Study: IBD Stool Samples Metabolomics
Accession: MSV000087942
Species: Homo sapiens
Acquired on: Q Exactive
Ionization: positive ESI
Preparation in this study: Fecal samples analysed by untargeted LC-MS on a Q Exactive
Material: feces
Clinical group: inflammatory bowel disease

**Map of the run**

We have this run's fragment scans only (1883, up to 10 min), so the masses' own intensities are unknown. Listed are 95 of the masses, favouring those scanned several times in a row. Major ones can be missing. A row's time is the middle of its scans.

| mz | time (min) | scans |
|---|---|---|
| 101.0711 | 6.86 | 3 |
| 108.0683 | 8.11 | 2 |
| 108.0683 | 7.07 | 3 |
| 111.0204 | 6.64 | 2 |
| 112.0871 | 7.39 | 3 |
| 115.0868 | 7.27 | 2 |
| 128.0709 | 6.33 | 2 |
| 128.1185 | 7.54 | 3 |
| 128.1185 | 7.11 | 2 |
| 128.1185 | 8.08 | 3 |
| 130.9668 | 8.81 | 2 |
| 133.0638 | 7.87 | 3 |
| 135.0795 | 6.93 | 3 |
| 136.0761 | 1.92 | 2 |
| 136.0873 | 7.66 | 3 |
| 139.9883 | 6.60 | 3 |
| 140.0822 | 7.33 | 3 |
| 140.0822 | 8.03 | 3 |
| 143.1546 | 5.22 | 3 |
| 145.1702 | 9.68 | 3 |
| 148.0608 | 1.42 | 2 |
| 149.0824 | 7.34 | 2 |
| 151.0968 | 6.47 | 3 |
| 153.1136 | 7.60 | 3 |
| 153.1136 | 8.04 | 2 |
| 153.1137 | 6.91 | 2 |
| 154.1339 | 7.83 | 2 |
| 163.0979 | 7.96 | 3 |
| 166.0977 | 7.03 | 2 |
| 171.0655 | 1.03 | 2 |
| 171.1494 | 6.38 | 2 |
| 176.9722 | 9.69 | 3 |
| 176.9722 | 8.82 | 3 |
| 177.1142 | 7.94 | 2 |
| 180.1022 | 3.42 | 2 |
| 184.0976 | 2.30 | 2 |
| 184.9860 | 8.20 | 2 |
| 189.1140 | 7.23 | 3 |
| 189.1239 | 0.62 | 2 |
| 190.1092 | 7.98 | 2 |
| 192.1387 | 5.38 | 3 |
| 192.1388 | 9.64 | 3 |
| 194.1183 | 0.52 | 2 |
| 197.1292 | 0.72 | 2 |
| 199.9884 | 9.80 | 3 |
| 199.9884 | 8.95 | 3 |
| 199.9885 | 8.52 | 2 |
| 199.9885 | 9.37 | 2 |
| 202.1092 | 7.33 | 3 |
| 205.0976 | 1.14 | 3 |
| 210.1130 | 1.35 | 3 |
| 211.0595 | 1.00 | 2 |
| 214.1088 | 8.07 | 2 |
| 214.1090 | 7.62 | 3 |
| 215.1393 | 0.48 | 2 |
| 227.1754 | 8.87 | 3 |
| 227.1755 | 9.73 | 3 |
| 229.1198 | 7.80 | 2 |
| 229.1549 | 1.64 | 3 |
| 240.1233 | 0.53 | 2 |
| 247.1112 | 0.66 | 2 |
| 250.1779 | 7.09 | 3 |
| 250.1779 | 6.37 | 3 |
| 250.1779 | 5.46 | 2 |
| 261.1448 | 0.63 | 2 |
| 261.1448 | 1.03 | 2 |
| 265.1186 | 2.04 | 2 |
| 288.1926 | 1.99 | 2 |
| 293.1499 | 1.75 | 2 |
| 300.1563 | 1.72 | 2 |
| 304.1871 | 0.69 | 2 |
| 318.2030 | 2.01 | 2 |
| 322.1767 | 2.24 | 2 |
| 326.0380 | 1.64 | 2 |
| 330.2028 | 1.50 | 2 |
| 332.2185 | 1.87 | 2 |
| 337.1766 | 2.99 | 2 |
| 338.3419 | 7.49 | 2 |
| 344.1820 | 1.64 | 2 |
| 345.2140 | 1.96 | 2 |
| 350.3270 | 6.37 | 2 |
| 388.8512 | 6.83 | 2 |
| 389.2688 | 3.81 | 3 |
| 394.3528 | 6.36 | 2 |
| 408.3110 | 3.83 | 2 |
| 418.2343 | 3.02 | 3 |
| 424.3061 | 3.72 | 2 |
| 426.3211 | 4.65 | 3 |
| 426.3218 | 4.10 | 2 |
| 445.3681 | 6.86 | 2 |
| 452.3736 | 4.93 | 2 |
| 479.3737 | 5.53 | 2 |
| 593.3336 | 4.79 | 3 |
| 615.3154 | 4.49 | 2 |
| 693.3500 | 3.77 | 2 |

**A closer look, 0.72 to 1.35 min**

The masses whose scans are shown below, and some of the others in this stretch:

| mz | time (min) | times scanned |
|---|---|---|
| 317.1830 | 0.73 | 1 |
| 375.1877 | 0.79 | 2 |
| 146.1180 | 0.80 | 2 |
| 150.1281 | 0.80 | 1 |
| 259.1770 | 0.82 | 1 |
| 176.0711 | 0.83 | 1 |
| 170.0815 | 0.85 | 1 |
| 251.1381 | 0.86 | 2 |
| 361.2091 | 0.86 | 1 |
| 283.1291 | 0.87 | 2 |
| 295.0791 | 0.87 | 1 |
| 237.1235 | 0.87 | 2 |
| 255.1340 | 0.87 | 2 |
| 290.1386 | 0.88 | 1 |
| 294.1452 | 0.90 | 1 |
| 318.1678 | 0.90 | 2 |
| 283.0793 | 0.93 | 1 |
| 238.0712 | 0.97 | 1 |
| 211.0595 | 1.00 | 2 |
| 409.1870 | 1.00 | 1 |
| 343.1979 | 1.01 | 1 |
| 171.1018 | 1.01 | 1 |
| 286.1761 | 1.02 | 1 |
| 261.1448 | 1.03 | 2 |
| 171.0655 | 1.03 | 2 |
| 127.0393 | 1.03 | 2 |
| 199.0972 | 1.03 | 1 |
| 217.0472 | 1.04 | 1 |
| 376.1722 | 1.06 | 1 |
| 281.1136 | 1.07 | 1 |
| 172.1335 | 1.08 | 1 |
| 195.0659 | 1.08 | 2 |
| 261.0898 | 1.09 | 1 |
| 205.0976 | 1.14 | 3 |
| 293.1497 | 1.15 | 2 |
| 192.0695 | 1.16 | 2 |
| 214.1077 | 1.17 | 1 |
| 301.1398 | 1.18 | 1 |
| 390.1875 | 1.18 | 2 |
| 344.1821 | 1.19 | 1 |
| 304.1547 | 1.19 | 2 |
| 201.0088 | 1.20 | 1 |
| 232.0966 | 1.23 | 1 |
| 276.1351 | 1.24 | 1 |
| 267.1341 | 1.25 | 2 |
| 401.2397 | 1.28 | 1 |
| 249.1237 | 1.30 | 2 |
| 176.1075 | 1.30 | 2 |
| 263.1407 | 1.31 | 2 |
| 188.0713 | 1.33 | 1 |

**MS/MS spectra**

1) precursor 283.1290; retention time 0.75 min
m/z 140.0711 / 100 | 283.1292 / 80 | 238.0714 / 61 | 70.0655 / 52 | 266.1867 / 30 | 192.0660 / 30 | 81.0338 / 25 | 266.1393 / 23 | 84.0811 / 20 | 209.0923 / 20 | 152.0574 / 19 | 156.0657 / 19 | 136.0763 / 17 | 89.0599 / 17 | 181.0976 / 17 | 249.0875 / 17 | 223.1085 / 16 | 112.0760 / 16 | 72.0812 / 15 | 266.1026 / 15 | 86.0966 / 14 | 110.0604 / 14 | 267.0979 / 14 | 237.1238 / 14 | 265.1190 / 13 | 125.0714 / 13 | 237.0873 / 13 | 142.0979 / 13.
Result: Composition C13H19N2O5+; not identified further.
Assigned peaks: 70.0655: C4H8N+; 72.0812: C4H10N+; 81.0338: C5H5O+; 84.0811: C5H10N+ (C8H9NO5 lost); 86.0966: C5H12N+ (C8H7NO5 lost); 89.0599: C4H9O2+ (C9H10N2O3 lost); 110.0604: C6H8NO+ (C7H11NO4 lost); 112.0760: C6H10NO+ (C7H9NO4 lost); 125.0714: C6H9N2O+ (C7H10O4 lost); 136.0763: C8H10NO+ (C5H9NO4 lost); 140.0711: C7H10NO2+ (C6H9NO3 lost); 156.0657: C7H10NO3+ (C6H9NO2 lost); 181.0976: C9H13N2O2+ (C4H6O3 lost); 192.0660: C10H10NO3+ (C3H9NO2 lost); 209.0923: C10H13N2O3+ (C3H6O2 lost); 223.1085: C11H15N2O3+ (C2H4O2 lost); 237.0873: C11H13N2O4+ (C2H6O lost); 237.1238: C12H17N2O3+ (CH2O2 lost); 238.0714: C11H12NO5+ (C2H7N lost); 249.0875: C12H13N2O4+; 265.1190: C13H17N2O4+ (H2O lost); 266.1026: C13H16NO5+ (NH3 lost); 267.0979: C12H15N2O5+ (CH4 lost); 283.1292: C13H19N2O5+ precursor

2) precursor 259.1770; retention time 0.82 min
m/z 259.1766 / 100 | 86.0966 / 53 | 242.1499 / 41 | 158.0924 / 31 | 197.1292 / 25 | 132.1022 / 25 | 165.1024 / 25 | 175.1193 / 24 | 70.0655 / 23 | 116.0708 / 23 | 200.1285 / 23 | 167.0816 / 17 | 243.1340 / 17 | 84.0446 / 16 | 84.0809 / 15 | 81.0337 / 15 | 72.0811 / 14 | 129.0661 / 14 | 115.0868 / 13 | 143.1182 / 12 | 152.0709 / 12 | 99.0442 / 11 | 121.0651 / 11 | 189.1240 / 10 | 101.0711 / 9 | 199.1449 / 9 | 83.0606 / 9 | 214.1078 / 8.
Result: C11H23N4O3+; most likely C11H22N4O3 as [M+H]+. No structure assigned.
Assigned peaks: 70.0655: C4H8N+ (C7H15N3O3 lost); 72.0811: C4H10N+ (C7H13N3O3 lost); 81.0337: C5H5O+ (C6H18N4O2 lost); 83.0606: C4H7N2+ (C7H16N2O3 lost); 84.0446: C4H6NO+ (C7H17N3O2 lost); 84.0809: C5H10N+ (C6H13N3O3 lost); 86.0966: C5H12N+ (C6H11N3O3 lost); 99.0442: C5H7O2+ (C6H16N4O lost); 101.0711: C4H9N2O+ (C7H14N2O2 lost); 115.0868: C5H11N2O+ (C6H12N2O2 lost); 116.0708: C5H10NO2+ (C6H13N3O lost); 121.0651: C8H9O+; 129.0661: C5H9N2O2+ (C6H14N2O lost); 132.1022: C6H14NO2+ (C5H9N3O lost); 143.1182: C7H15N2O+ (C4H8N2O2 lost); 152.0709: C8H10NO2+; 158.0924: C6H12N3O2+ (C5H11NO lost); 165.1024: C9H13N2O+; 167.0816: C8H11N2O2+; 175.1193: C6H15N4O2+ (C5H8O lost); 189.1240: C8H17N2O3+ (C3H6N2 lost); 197.1292: C10H17N2O2+ (CH6N2O lost); 199.1449: C10H19N2O2+ (CH4N2O lost); 200.1285: C10H18NO3+ (CH5N3 lost); 242.1499: C11H20N3O3+ (NH3 lost); 259.1766: C11H23N4O3+ precursor

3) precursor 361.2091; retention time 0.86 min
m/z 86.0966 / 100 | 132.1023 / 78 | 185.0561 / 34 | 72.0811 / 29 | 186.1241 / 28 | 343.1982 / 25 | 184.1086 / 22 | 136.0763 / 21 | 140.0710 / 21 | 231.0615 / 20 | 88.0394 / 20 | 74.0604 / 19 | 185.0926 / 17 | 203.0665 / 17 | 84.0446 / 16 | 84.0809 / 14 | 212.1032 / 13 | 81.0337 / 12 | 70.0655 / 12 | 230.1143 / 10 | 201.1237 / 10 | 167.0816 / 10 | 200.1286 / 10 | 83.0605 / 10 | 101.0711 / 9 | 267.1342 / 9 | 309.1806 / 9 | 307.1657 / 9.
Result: C15H29N4O6+; most likely C15H28N4O6 as [M+H]+. No structure assigned.
Assigned peaks: 70.0655: C4H8N+; 72.0811: C4H10N+; 74.0604: C3H8NO+; 81.0337: C5H5O+; 83.0605: C4H7N2+; 84.0446: C4H6NO+; 84.0809: C5H10N+; 86.0966: C5H12N+; 88.0394: C3H6NO2+; 101.0711: C4H9N2O+; 132.1023: C6H14NO2+; 136.0763: C8H10NO+; 140.0710: C7H10NO2+; 167.0816: C8H11N2O2+ (C7H18N2O4 lost); 184.1086: C8H14N3O2+ (C7H15NO4 lost); 185.0561: C7H9N2O4+ (C8H20N2O2 lost); 185.0926: C8H13N2O3+ (C7H16N2O3 lost); 186.1241: C8H16N3O2+ (C7H13NO4 lost); 200.1286: C10H18NO3+ (C5H11N3O3 lost); 201.1237: C9H17N2O3+ (C6H12N2O3 lost); 203.0665: C7H11N2O5+ (C8H18N2O lost); 212.1032: C9H14N3O3+ (C6H15NO3 lost); 230.1143: C9H16N3O4+ (C6H13NO2 lost); 231.0615: C8H11N2O6+ (C7H18N2 lost); 267.1342: C13H19N2O4+; 343.1982: C15H27N4O5+ (H2O lost)

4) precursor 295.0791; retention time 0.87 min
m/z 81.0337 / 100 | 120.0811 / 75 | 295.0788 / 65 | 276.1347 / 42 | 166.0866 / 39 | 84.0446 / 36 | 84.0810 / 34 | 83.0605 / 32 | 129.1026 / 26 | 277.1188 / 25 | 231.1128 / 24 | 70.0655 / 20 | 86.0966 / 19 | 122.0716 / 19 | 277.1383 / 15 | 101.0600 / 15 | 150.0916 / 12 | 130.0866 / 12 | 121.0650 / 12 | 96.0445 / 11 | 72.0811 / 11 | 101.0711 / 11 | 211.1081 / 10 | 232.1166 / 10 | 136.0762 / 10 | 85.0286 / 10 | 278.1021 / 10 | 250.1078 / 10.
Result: Small ions: 136.0762 C8H10NO+, 130.0866 C6H12NO2+, 129.1026 C6H13N2O+, 122.0716 C6H8N3+, 121.0650 C8H9O+, 120.0811 C8H10N+, 101.0711 C4H9N2O+, 101.0600 C5H9O2+, 96.0445 C5H6NO+, 86.0966 C5H12N+, 85.0286 C4H5O2+, 84.0810 C5H10N+, 84.0446 C4H6NO+, 83.0605 C4H7N2+, 81.0337 C5H5O+, 72.0811 C4H10N+, 70.0655 C4H8N+. Possible markers: 120.0811 (phenylalanine immonium), 86.0966 (leucine or isoleucine immonium), 84.0810 (lysine or pipecolate immonium).

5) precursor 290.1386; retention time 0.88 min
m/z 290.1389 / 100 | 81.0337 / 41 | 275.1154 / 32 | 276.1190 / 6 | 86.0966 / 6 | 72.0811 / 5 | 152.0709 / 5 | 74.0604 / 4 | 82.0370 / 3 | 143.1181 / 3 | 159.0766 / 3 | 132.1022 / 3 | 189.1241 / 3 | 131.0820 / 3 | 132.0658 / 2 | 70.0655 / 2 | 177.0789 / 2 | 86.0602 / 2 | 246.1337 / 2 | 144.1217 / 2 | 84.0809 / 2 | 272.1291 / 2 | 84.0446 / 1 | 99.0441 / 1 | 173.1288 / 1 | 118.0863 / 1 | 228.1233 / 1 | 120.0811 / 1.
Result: Ion formula probably C16H20NO4+.
Assigned peaks: 70.0655: C4H8N+; 72.0811: C4H10N+; 74.0604: C3H8NO+; 81.0337: C5H5O+; 86.0602: C4H8NO+; 86.0966: C5H12N+; 132.0658: C5H10NO3+ (C11H10O lost); 132.1022: C6H14NO2+ (C10H6O2 lost); 152.0709: C8H10NO2+ (C8H10O2 lost); 275.1154: C15H17NO4+•; 290.1389: C16H20NO4+ precursor

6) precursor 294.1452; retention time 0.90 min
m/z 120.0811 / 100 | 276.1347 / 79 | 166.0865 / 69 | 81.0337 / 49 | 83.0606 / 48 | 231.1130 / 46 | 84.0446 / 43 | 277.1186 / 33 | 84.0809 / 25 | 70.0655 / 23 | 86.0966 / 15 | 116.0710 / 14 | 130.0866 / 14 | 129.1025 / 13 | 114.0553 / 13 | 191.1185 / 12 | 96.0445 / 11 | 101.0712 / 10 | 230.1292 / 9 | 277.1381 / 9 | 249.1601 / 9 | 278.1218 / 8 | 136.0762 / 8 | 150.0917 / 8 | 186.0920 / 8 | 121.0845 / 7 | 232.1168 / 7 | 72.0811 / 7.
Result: Composition C14H20N3O4+; not identified further. Class: Carboxylic acids and derivatives.
Assigned peaks: 70.0655: C4H8N+; 72.0811: C4H10N+; 81.0337: C5H5O+; 83.0606: C4H7N2+; 84.0446: C4H6NO+; 84.0809: C5H10N+; 86.0966: C5H12N+; 96.0445: C5H6NO+ (C9H14N2O3 lost); 101.0712: C4H9N2O+ (C10H11NO3 lost); 114.0553: C5H8NO2+ (C9H12N2O2 lost); 116.0710: C5H10NO2+ (C9H10N2O2 lost); 120.0811: C8H10N+ (C6H10N2O4 lost); 129.1025: C6H13N2O+ (C8H7NO3 lost); 130.0866: C6H12NO2+ (C8H8N2O2 lost); 136.0762: C8H10NO+ (C6H10N2O3 lost); 150.0917: C9H12NO+ (C5H8N2O3 lost); 166.0865: C9H12NO2+ (C5H8N2O2 lost); 186.0920: C12H12NO+ (C2H8N2O3 lost); 191.1185: C11H15N2O+ (C3H5NO3 lost); 230.1292: C13H16N3O+ (CH2O2 + H2O lost); 231.1130: C13H15N2O2+ (CH5NO2 lost); 276.1347: C14H18N3O3+ (H2O lost); 277.1186: C14H17N2O4+ (NH3 lost)

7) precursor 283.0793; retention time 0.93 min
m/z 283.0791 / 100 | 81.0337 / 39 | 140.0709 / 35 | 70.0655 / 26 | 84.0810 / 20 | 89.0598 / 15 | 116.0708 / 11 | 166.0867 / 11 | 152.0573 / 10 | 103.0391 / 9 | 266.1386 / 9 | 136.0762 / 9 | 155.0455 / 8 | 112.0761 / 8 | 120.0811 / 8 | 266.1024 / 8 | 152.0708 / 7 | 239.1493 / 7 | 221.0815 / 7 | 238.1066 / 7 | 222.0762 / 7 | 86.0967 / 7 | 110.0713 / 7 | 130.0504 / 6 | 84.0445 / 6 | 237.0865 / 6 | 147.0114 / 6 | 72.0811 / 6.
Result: Small ions: 155.0455 C6H7N2O3+, 152.0708 C8H10NO2+, 140.0709 C7H10NO2+, 136.0762 C8H10NO+, 130.0504 C5H8NO3+, 120.0811 C8H10N+, 116.0708 C5H10NO2+, 112.0761 C6H10NO+, 110.0713 C5H8N3+, 103.0391 C4H7O3+, 89.0598 C4H9O2+, 84.0445 C4H6NO+, 81.0337 C5H5O+, 72.0811 C4H10N+, 70.0655 C4H8N+. Possible markers: 136.0762 (tyrosine immonium), 120.0811 (phenylalanine immonium), 110.0713 (histidine immonium).

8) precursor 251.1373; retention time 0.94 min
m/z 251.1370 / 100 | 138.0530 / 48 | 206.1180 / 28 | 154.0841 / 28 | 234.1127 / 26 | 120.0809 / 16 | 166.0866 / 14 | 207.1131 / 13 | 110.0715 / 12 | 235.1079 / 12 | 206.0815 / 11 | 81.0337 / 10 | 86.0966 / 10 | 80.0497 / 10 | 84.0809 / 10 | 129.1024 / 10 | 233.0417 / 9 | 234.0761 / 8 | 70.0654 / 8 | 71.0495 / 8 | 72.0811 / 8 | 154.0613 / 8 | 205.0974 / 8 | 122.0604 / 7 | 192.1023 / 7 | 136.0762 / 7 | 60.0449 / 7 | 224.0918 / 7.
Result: C11H20N2NaO3+; most likely C11H20N2O3 as [M+Na]+. No structure assigned. Class: Carboxylic acids and derivatives. This ion alone may not settle the call.
Assigned peaks: 60.0449: C2H6NO+ (C9H14NNaO2 lost); 70.0654: C4H8N+ (C7H12NNaO3 lost); 71.0495: C4H7O+ (C7H13N2NaO2 lost); 72.0811: C4H10N+ (C7H10NNaO3 lost); 80.0497: C5H6N+ (C6H14NNaO3 lost); 81.0337: C5H5O+ (C6H15N2NaO2 lost); 84.0809: C5H10N+ (C6H10NNaO3 lost); 86.0966: C5H12N+ (C6H8NNaO3 lost); 120.0809: C8H10N+; 122.0604: C7H8NO+; 129.1024: C6H13N2O+ (C5H7NaO2 lost); 136.0762: C8H10NO+; 138.0530: C5H9NNaO2+ (C6H11NO lost); 154.0841: C6H13NNaO2+ (C5H7NO lost); 166.0866: C9H12NO2+; 192.1023: C11H14NO2+; 251.1370: C11H20N2NaO3+ precursor

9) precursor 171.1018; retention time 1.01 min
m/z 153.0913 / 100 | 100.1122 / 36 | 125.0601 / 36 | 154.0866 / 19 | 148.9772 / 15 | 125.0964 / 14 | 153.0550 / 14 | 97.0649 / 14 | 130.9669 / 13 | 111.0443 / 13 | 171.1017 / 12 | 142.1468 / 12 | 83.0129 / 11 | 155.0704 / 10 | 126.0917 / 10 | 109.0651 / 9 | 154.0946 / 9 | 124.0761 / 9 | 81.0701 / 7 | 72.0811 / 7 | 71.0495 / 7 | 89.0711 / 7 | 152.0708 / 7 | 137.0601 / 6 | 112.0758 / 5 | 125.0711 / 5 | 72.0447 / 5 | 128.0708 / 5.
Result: C9H15O3+; most likely C9H14O3 as [M+H]+. No structure assigned.
Assigned peaks: 71.0495: C4H7O+ (C5H8O2 lost); 81.0701: C6H9+ (C3H6O3 lost); 83.0129: C4H3O2+ (C5H12O lost); 97.0649: C6H9O+ (C3H6O2 lost); 109.0651: C7H9O+ (C2H6O2 lost); 111.0443: C6H7O2+ (C3H8O lost); 125.0601: C7H9O2+ (C2H6O lost); 125.0964: C8H13O+ (CH2O2 lost); 137.0601: C8H9O2+; 153.0913: C9H13O2+ (H2O lost); 155.0704: C8H11O3+ (CH4 lost); 171.1017: C9H15O3+ precursor

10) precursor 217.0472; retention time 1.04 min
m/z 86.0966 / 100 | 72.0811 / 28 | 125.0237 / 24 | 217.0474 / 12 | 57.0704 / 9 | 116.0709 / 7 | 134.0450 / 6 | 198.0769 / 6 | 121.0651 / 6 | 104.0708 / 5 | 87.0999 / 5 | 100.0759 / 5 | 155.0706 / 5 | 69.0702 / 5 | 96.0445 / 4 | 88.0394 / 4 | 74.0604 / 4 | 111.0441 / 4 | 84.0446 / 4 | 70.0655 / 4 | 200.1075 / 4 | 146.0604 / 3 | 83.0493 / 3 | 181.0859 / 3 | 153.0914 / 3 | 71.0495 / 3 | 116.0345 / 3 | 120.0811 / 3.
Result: Small ions: 125.0237 C6H5O3+, 121.0651 C8H9O+, 72.0811 C4H10N+, 57.0704 C4H9+.

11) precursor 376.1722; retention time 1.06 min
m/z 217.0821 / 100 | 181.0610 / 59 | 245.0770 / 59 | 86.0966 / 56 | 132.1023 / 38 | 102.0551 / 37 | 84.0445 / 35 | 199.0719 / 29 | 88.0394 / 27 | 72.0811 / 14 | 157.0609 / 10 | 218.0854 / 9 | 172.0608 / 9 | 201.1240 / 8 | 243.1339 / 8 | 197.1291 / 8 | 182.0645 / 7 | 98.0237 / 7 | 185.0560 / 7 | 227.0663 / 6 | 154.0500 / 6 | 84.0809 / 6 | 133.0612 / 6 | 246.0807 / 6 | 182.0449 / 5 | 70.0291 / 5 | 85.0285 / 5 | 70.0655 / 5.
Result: C15H26N3O8+; most likely C15H25N3O8 as [M+H]+. No structure assigned. Class: Polypeptides.
Possible structures for C15H25N3O8 [M+H]+ (probability): Asp-Glu-Leu, CC(C)CC(NC(=O)C(CCC(=O)O)NC(=O)C(N)CC(=O)O)C(=O)O: 10%; Asp-Glu-Ile, CCC(C)C(NC(=O)C(CCC(=O)O)NC(=O)C(N)CC(=O)O)C(=O)O: 7%; Glu-Asp-Ile, CCC(C)C(NC(=O)C(CC(=O)O)NC(=O)C(N)CCC(=O)O)C(=O)O: 4%; none of these: 79%
Assigned peaks: 70.0291: C3H4NO+; 70.0655: C4H8N+; 72.0811: C4H10N+; 84.0445: C4H6NO+; 84.0809: C5H10N+; 85.0285: C4H5O2+; 86.0966: C5H12N+; 88.0394: C3H6NO2+; 98.0237: C4H4NO2+; 102.0551: C4H8NO2+; 132.1023: C6H14NO2+; 133.0612: C4H9N2O3+; 154.0500: C7H8NO3+; 157.0609: C6H9N2O3+; 172.0608: C7H10NO4+; 181.0610: C8H9N2O3+ (C7H17NO5 lost); 182.0449: C8H8NO4+ (C7H18N2O4 lost); 185.0560: C7H9N2O4+ (C8H17NO4 lost); 197.1291: C10H17N2O2+ (C5H9NO6 lost); 199.0719: C8H11N2O4+ (C7H15NO4 lost); 201.1240: C9H17N2O3+ (C6H9NO5 lost); 217.0821: C8H13N2O5+ (C7H13NO3 lost); 227.0663: C9H11N2O5+ (C6H15NO3 lost); 243.1339: C11H19N2O4+ (C4H7NO4 lost); 245.0770: C9H13N2O6+ (C6H13NO2 lost)

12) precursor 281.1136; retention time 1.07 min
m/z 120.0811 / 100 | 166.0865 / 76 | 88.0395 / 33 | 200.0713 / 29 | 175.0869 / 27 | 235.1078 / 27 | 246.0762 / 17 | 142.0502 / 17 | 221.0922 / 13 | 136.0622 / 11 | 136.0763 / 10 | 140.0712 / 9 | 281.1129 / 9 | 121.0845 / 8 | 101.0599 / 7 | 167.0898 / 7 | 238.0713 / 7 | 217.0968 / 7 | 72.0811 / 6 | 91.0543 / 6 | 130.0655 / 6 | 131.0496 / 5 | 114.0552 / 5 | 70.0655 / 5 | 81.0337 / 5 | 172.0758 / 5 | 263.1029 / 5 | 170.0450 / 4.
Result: C13H16N2O5, [M+H]+: Asp-Phe or an isomer (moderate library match). NC(CC(=O)O)C(O)=NC(Cc1ccccc1)C(=O)O.
Assigned peaks: 88.0395: C3H6NO2+ (C10H11NO3 lost); 91.0543: C7H7+ (C6H10N2O5 lost); 120.0811: C8H10N+ (C5H7NO5 lost); 130.0655: C9H8N+ (C4H9NO5 lost); 131.0496: C9H7O+ (C4H10N2O4 lost); 166.0865: C9H12NO2+ (C4H5NO3 lost); 172.0758: C11H10NO+ (C2H7NO4 lost); 175.0869: C10H11N2O+ (C3H6O4 lost); 200.0713: C12H10NO2+; 217.0968: C12H13N2O2+ (CH2O2 + H2O lost); 221.0922: C11H13N2O3+ (C2H4O2 lost); 235.1078: C12H15N2O3+ (CH2O2 lost); 246.0762: C13H12NO4+ (H2O + NH3 lost); 263.1029: C13H15N2O4+ (H2O lost); 281.1129: C13H17N2O5+ precursor

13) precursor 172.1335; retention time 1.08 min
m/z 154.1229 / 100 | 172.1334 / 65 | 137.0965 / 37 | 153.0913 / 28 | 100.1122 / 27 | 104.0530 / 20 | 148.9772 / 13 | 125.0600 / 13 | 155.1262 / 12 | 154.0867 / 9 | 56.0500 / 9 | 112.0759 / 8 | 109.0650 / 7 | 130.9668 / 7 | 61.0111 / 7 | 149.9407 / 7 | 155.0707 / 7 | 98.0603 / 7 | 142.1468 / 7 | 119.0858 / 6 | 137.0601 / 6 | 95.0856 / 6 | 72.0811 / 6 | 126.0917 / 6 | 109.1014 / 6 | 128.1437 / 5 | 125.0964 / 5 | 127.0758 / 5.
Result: Composition C9H18NO2+; not identified further.
Assigned peaks: 95.0856: C7H11+ (C2H7NO2 lost); 109.0650: C7H9O+; 109.1014: C8H13+ (CH5NO2 lost); 119.0858: C9H11+ (2 H2O + NH3 lost); 125.0964: C8H13O+ (CH5NO lost); 127.0758: C7H11O2+ (C2H7N lost); 137.0965: C9H13O+ (H2O + NH3 lost); 154.1229: C9H16NO+ (H2O lost); 172.1334: C9H18NO2+ precursor

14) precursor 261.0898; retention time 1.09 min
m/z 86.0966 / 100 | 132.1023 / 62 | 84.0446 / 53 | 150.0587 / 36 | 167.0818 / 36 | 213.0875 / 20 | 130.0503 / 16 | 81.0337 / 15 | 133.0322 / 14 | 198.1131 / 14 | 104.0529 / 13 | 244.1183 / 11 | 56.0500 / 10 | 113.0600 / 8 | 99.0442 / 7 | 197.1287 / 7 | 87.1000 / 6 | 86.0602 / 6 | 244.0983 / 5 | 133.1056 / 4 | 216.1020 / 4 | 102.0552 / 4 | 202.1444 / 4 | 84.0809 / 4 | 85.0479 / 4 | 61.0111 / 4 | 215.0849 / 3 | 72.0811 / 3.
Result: Ion formula probably C10H17N2O4S+. A better scan would help confirm this.
Possible structures for C10H16N2O4S [M+H]+ (probability): PyroGlu-Met, CSCCC(NC(=O)C1CCC(=O)N1)C(=O)O: 10%; none of these: 90%
Assigned peaks: 56.0500: C3H6N+; 81.0337: C5H5O+ (C5H12N2O3S lost); 84.0446: C4H6NO+ (C6H11NO3S lost); 84.0809: C5H10N+ (C5H7NO4S lost); 86.0602: C4H8NO+ (C6H9NO3S lost); 86.0966: C5H12N+ (C5H5NO4S lost); 99.0442: C5H7O2+ (C5H10N2O2S lost); 102.0552: C4H8NO2+ (C6H9NO2S lost); 104.0529: C4H10NS+ (C6H7NO4 lost); 113.0600: C6H9O2+ (C4H8N2O2S lost); 130.0503: C5H8NO3+ (C5H9NOS lost); 132.1023: C6H14NO2+ (C4H3NO2S lost); 133.0322: C5H9O2S+ (C5H8N2O2 lost); 150.0587: C5H12NO2S+ (C5H5NO2 lost); 167.0818: C8H11N2O2+ (C2H6O2S lost); 197.1287: C10H17N2O2+ (O2S lost); 198.1131: C10H16NO3+ (HNOS lost); 213.0875: C9H13N2O4+ (CH4S lost)

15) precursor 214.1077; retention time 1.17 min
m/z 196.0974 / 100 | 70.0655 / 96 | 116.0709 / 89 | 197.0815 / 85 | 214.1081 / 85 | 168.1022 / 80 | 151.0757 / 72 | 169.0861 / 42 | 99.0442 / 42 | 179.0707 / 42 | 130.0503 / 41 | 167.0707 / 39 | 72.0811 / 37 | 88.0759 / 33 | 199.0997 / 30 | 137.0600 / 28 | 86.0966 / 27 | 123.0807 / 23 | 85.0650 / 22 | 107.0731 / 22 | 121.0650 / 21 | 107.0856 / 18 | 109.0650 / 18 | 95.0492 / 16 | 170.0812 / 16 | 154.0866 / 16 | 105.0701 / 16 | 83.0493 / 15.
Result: Composition C10H16NO4+; not identified further.
Assigned peaks: 70.0655: C4H8N+ (C6H8O4 lost); 72.0811: C4H10N+ (C6H6O4 lost); 83.0493: C5H7O+ (C5H9NO3 lost); 85.0650: C5H9O+ (C5H7NO3 lost); 86.0966: C5H12N+ (C5H4O4 lost); 88.0759: C4H10NO+ (C6H6O3 lost); 95.0492: C6H7O+ (C4H9NO3 lost); 99.0442: C5H7O2+ (C5H9NO2 lost); 105.0701: C8H9+ (C2H7NO4 lost); 107.0731: C7H9N+•; 107.0856: C8H11+ (C2H5NO4 lost); 109.0650: C7H9O+ (C3H7NO3 lost); 116.0709: C5H10NO2+ (C5H6O2 lost); 121.0650: C8H9O+ (C2H7NO3 lost); 123.0807: C8H11O+ (C2H5NO3 lost); 130.0503: C5H8NO3+ (C5H8O lost); 137.0600: C8H9O2+ (C2H7NO2 lost); 151.0757: C9H11O2+ (CH5NO2 lost); 154.0866: C8H12NO2+ (C2H4O2 lost); 167.0707: C9H11O3+ (CH5NO lost); 168.1022: C9H14NO2+ (CH2O2 lost); 169.0861: C9H13O3+ (CH3NO lost); 170.0812: C8H12NO3+ (C2H4O lost); 179.0707: C10H11O3+ (H2O + NH3 lost); 196.0974: C10H14NO3+ (H2O lost); 197.0815: C10H13O4+ (NH3 lost); 214.1081: C10H16NO4+ precursor

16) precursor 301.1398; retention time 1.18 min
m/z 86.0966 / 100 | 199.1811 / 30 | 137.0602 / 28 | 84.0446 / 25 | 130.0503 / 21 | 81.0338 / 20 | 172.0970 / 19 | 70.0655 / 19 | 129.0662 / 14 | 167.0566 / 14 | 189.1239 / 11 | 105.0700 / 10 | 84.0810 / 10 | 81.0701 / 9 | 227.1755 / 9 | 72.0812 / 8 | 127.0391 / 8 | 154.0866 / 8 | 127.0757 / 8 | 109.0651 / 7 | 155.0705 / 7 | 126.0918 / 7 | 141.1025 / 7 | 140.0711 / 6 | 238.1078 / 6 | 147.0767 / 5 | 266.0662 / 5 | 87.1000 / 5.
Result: Ion formula probably C13H21N2O6+. This ion alone may not settle the call.
Assigned peaks: 70.0655: C4H8N+; 72.0812: C4H10N+; 81.0338: C5H5O+; 81.0701: C6H9+; 84.0446: C4H6NO+; 84.0810: C5H10N+; 86.0966: C5H12N+; 105.0700: C8H9+ (C5H12N2O6 lost); 109.0651: C7H9O+ (C6H12N2O5 lost); 126.0918: C7H12NO+ (C6H9NO5 lost); 127.0391: C6H7O3+ (C7H14N2O3 lost); 127.0757: C7H11O2+ (C6H10N2O4 lost); 129.0662: C5H9N2O2+ (C8H12O4 lost); 130.0503: C5H8NO3+ (C8H13NO3 lost); 137.0602: C8H9O2+ (C5H12N2O4 lost); 140.0711: C7H10NO2+ (C6H11NO4 lost); 141.1025: C7H13N2O+ (C6H8O5 lost); 147.0767: C5H11N2O3+ (C8H10O3 lost); 154.0866: C8H12NO2+ (C5H9NO4 lost); 155.0705: C8H11O3+ (C5H10N2O3 lost); 172.0970: C8H14NO3+ (C5H7NO3 lost); 189.1239: C8H17N2O3+ (C5H4O3 lost); 238.1078: C12H16NO4+ (CH5NO2 lost)

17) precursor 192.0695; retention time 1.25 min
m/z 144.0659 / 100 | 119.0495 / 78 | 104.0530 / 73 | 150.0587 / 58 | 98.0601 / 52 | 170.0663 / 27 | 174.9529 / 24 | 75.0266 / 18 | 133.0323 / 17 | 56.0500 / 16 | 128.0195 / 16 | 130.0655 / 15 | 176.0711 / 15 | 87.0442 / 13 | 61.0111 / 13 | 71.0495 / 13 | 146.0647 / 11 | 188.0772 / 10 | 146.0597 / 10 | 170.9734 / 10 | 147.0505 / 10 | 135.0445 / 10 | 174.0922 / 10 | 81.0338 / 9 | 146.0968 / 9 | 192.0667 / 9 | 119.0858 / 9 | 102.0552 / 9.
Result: [M+H]+ of C7H13NO3S; best candidate, uncertain: N-acetyl-dl-methionine, CSCCC(NC(C)=O)C(=O)O. Class: Carboxylic acids and derivatives.
Possible structures for C7H13NO3S [M+H]+ (probability): N-acetyl-dl-methionine, CSCCC(NC(C)=O)C(=O)O: 52%; none of these: 48%
Assigned peaks: 56.0500: C3H6N+ (C4H8O3S lost); 61.0111: C2H5S+ (C5H9NO3 lost); 71.0495: C4H7O+ (C3H7NO2S lost); 75.0266: C3H7S+ (C4H7NO3 lost); 81.0338: C5H5O+; 87.0442: C4H7O2+ (C3H7NOS lost); 98.0601: C5H8NO+ (C2H6O2S lost); 102.0552: C4H8NO2+ (C3H6OS lost); 104.0530: C4H10NS+ (C3H4O3 lost); 133.0323: C5H9O2S+ (C2H5NO lost); 144.0659: C6H10NO3+ (CH4S lost); 146.0647: C6H12NOS+ (CH2O2 lost); 150.0587: C5H12NO2S+ (C2H2O lost)

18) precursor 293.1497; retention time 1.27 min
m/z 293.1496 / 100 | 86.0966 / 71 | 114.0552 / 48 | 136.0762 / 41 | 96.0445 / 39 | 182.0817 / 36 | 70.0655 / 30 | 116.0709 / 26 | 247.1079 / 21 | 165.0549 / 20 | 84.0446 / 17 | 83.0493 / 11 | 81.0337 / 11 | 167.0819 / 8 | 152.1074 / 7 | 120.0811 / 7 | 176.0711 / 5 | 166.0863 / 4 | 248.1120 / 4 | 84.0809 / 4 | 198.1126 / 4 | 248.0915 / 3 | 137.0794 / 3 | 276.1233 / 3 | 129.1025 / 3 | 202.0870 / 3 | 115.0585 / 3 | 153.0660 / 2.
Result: Ion formula probably C15H21N2O4+.
Assigned peaks: 70.0655: C4H8N+; 81.0337: C5H5O+; 83.0493: C5H7O+; 84.0446: C4H6NO+; 84.0809: C5H10N+; 86.0966: C5H12N+; 96.0445: C5H6NO+ (C10H15NO3 lost); 114.0552: C5H8NO2+ (C10H13NO2 lost); 116.0709: C5H10NO2+ (C10H11NO2 lost); 120.0811: C8H10N+ (C7H11NO4 lost); 129.1025: C6H13N2O+ (C9H8O3 lost); 136.0762: C8H10NO+ (C7H11NO3 lost); 152.1074: C9H14NO+ (C6H7NO3 lost); 165.0549: C9H9O3+ (C6H12N2O lost); 166.0863: C9H12NO2+ (C6H9NO2 lost); 167.0819: C8H11N2O2+ (C7H10O2 lost); 176.0711: C10H10NO2+ (C5H11NO2 lost); 182.0817: C9H12NO3+ (C6H9NO lost); 198.1126: C10H16NO3+ (C5H5NO lost); 202.0870: C12H12NO2+ (C3H9NO2 lost); 247.1079: C13H15N2O3+ (C2H6O lost); 248.0915: C13H14NO4+ (C2H7N lost); 276.1233: C15H18NO4+ (NH3 lost); 293.1496: C15H21N2O4+ precursor

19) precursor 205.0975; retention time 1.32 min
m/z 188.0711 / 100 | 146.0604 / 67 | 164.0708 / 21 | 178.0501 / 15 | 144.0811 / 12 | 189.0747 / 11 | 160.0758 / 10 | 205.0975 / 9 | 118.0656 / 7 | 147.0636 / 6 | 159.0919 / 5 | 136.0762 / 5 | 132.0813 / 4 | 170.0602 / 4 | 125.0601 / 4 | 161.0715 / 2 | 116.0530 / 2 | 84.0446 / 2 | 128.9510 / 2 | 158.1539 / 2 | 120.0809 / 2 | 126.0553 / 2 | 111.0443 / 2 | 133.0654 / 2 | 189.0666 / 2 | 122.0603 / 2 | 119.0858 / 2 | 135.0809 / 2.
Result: C11H12N2O2, [M+H]+: Tryptophan or an isomer (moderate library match). NC(Cc1c[nH]c2ccccc12)C(=O)O The spectrum does not separate it from O=C(O)CNCc1c[nH]c2ccccc12.
Assigned peaks: 118.0656: C8H8N+ (C3H5NO2 lost); 132.0813: C9H10N+ (C2H3NO2 lost); 144.0811: C10H10N+ (CH3NO2 lost); 146.0604: C9H8NO+ (C2H5NO lost); 159.0919: C10H11N2+ (CH2O2 lost); 160.0758: C10H10NO+ (CH3NO lost); 170.0602: C11H8NO+ (H2O + NH3 lost); 188.0711: C11H10NO2+ (NH3 lost); 205.0975: C11H13N2O2+ precursor

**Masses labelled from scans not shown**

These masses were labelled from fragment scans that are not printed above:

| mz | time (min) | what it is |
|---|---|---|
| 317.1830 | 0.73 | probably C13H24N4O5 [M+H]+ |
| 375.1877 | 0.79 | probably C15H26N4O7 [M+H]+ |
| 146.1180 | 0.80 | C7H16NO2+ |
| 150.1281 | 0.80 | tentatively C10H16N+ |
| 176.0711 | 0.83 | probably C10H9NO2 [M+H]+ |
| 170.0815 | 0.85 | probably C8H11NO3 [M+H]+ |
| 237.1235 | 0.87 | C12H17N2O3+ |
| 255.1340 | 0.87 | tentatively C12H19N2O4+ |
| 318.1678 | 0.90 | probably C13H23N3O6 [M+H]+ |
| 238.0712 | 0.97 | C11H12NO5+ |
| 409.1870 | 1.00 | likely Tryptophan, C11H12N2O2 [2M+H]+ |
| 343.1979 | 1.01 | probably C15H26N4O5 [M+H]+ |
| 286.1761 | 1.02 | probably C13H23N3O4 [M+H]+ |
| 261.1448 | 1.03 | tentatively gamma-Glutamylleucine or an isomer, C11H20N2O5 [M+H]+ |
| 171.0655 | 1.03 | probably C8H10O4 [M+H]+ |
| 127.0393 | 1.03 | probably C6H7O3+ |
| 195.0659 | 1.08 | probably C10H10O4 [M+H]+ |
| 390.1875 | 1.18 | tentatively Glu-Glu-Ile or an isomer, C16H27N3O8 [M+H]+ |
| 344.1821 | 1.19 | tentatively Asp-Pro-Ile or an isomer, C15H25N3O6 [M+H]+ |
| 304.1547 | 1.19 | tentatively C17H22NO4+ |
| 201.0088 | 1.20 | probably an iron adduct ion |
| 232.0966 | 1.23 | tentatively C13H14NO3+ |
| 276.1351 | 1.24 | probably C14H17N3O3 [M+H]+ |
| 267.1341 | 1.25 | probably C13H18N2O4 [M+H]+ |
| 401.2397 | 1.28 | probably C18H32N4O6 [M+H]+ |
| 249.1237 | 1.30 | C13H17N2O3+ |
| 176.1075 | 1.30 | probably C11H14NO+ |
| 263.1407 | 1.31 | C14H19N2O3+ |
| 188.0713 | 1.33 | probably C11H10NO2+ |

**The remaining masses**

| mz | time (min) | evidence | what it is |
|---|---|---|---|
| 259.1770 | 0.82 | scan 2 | probably C11H22N4O3 [M+H]+ |
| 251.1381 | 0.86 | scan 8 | probably C11H20N2O3 [M+Na]+ |
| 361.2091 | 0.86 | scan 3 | probably C15H28N4O6 [M+H]+ |
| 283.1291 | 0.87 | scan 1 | C13H19N2O5+ |
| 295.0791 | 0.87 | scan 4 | unassigned |
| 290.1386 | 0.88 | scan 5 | tentatively C16H20NO4+ |
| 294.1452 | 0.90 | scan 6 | C14H20N3O4+ |
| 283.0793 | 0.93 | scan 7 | unassigned |
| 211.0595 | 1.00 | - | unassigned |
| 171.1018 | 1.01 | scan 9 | probably C9H14O3 [M+H]+ |
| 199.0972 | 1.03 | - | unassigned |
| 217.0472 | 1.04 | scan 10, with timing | probably [M+Na]+ of the molecule that gives 195.0659 (C10H10O4) |
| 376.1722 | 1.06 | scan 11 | probably C15H25N3O8 [M+H]+ |
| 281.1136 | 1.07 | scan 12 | tentatively Asp-Phe or an isomer, C13H16N2O5 [M+H]+ |
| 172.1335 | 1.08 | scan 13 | C9H18NO2+ |
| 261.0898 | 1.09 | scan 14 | tentatively C10H17N2O4S+ |
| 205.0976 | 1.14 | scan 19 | tentatively Tryptophan or an isomer, C11H12N2O2 [M+H]+ |
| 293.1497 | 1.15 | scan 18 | tentatively C15H21N2O4+ |
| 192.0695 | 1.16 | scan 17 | tentatively N-acetyl-dl-methionine, C7H13NO3S [M+H]+ |
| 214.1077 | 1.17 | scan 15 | C10H16NO4+ |
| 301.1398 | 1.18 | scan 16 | tentatively C13H21N2O6+ |

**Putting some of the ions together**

- At 1.08 min, 2 masses probably come from one molecule, C10H10O4: 195.0659 [M+H]+ and 217.0472 [M+Na]+.